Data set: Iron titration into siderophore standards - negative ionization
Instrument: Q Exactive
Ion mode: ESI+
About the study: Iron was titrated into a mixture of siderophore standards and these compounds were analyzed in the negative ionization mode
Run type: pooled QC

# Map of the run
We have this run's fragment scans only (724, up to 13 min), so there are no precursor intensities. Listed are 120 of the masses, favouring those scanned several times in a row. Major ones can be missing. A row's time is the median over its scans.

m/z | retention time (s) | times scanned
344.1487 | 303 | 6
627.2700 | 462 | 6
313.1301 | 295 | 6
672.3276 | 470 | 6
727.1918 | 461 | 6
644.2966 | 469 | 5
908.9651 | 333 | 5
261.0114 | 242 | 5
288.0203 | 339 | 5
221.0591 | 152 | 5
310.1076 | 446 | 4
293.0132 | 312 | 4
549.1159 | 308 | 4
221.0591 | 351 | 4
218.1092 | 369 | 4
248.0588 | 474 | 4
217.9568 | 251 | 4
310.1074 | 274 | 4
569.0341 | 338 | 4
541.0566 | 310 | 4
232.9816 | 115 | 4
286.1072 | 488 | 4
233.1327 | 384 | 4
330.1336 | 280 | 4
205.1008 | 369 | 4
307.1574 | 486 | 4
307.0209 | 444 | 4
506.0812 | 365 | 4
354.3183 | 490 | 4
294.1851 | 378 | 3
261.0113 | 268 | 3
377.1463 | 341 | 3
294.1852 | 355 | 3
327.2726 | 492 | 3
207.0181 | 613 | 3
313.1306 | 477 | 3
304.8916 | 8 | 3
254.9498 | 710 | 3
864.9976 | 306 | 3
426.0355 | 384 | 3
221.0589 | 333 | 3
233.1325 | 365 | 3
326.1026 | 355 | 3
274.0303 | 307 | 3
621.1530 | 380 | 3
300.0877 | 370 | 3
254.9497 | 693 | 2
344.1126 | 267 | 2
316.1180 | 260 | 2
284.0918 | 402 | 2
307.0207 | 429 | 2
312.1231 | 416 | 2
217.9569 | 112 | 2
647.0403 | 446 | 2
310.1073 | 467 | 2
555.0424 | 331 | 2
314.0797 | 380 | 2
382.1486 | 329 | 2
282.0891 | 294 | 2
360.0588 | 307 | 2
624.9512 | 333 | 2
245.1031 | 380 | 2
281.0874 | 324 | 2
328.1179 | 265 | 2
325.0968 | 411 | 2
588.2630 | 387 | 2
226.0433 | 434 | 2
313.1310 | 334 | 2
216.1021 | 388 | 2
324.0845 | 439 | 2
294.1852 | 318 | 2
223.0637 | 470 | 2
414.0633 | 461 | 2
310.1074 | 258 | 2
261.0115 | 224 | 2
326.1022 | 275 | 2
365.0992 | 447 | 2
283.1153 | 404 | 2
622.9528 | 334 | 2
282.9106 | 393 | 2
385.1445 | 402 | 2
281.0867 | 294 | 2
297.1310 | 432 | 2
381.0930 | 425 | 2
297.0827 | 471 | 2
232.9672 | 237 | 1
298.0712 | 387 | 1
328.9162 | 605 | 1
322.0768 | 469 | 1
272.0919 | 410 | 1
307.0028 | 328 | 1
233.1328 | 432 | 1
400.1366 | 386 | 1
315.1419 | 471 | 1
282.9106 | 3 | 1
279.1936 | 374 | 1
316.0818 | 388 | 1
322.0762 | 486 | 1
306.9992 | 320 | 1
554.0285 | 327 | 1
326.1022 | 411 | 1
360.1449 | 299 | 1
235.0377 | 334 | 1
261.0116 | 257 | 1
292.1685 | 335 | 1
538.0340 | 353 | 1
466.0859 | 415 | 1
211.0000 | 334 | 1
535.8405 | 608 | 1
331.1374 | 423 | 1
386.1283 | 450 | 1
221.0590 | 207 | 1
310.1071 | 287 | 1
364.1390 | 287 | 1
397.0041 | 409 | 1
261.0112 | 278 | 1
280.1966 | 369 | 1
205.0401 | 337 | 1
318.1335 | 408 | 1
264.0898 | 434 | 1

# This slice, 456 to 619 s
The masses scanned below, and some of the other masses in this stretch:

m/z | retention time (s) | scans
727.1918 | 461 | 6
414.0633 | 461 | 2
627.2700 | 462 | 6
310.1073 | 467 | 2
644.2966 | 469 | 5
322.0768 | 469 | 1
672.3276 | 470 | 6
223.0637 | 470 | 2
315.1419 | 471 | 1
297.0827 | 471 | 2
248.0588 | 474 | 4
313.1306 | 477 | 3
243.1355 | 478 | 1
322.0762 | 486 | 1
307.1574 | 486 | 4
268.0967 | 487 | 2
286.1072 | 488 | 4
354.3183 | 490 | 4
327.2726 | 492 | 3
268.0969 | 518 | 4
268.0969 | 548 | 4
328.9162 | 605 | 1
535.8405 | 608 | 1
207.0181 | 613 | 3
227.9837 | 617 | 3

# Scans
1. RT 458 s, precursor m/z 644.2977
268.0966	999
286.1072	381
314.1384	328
Tentative composition C36H42N3O8+. This ion alone may not settle the call.
Peaks:
- 314.1384 C18H20NO4+
- 286.1072 C16H16NO4+
- 268.0966 C16H14NO3+

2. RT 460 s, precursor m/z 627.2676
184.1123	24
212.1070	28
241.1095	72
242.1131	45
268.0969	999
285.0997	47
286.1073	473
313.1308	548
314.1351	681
The ion is C36H39N2O8+. Likely class: Coumarins and derivatives.
Peaks:
- 313.1308 C18H19NO4+•
- 286.1073 C16H16NO4+
- 268.0969 C16H14NO3+

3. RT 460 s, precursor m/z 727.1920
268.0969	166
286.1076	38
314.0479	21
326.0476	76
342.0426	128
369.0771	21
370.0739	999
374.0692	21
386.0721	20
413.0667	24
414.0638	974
Best formula C22H39N4O21P as [M+H]+; not identified further.
Peaks:
- 268.0969 C16H14NO3+

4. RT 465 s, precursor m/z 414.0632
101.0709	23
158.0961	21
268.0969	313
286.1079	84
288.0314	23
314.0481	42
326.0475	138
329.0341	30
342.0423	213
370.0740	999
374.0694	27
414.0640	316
Mass differences fit CO2 to 370.0740. Formula candidates: C12H20N3O9S2+ 0.62. If right, neutral C12H19N3O9S2, [M+H]+. If C12H20N3O9S2+: fragments: 370.0740 C11H20N3O7S2+, 342.0423 C9H16N3O7S2+, 326.0475 C9H16N3O6S2+, 314.0481 C8H16N3O6S2+, 268.0969 C8H18N3O5S+. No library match.

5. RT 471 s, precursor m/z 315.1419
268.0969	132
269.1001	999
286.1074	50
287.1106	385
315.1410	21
Mass differences fit C2H4 to 287.1106, C2H6O to 269.1001. Formula candidates: C13H24NaO7+ 0.18. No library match.

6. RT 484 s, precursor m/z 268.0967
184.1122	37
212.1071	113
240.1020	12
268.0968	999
The ion is C16H14NO3+. Likely class: Coumarins and derivatives.
Peaks:
- 268.0968 precursor
- 240.1020 C15H14NO2+ (loss of CO)
- 212.1071 C14H14NO+ (loss of C2O2)
- 184.1122 C13H14N+ (loss of C3O3)

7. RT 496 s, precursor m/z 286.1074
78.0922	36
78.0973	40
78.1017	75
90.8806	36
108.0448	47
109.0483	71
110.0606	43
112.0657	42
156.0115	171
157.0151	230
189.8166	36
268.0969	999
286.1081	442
Ion C16H16NO4+, likely [M+H]+ of C16H15NO4; structure open.
Chance of each structure for C16H15NO4 [M+H]+:
- Coumarin 343, O=C(O)c1cc2cc3c4c(c2oc1=O)CCCN4CCC3 (0.41)
- something else (0.59)
Peaks:
- 286.1081 precursor
- 268.0969 C16H14NO3+ (loss of H2O)
- 110.0606 C6H8NO+
- 108.0448 C6H6NO+

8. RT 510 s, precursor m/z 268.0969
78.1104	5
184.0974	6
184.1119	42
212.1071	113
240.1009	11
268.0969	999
The ion is C16H14NO3+. Likely class: Coumarins and derivatives.
Peaks:
- 268.0969 precursor
- 212.1071 C14H14NO+ (loss of C2O2)
- 184.1119 C13H14N+ (loss of C3O3)

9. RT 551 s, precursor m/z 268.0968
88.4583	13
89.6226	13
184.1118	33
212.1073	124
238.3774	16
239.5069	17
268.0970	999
The ion is C16H14NO3+. Likely class: Coumarins and derivatives.
Peaks:
- 268.0970 precursor
- 212.1073 C14H14NO+ (loss of C2O2)
- 184.1118 C13H14N+ (loss of C3O3)

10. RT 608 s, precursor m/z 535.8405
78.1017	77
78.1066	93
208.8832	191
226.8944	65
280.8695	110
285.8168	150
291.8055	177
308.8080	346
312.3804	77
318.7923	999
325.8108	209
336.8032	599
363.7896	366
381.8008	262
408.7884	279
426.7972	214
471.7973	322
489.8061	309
Likely inorganic or metal-containing ion.

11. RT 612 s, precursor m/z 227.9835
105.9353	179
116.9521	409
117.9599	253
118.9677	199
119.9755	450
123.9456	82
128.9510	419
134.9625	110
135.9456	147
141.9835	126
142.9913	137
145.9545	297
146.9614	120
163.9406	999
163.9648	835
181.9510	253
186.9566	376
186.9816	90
Likely inorganic or metal-containing ion.

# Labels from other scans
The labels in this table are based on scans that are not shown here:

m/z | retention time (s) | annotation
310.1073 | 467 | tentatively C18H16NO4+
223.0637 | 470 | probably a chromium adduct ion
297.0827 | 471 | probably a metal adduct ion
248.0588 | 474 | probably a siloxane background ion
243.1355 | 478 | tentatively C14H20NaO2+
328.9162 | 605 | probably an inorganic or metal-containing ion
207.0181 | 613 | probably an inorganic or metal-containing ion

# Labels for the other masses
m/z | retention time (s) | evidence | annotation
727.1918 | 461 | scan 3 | probably C22H39N4O21P [M+H]+
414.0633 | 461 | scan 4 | not assigned
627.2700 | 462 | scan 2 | C36H39N2O8+
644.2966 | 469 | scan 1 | tentatively C36H42N3O8+
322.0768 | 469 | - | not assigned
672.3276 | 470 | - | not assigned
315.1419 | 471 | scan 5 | not assigned
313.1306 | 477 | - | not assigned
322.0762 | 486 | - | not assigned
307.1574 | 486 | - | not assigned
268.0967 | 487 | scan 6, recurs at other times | C16H14NO3+ (perhaps background, or a peak's tail)
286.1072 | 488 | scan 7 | probably C16H15NO4 [M+H]+
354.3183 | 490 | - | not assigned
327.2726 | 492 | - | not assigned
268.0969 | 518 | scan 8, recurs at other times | C16H14NO3+ (perhaps background, or a peak's tail)
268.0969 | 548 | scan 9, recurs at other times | C16H14NO3+ (perhaps background, or a peak's tail)
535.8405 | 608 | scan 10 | probably an inorganic or metal-containing ion
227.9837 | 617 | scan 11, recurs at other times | probably an inorganic or metal-containing ion (perhaps background, or a peak's tail)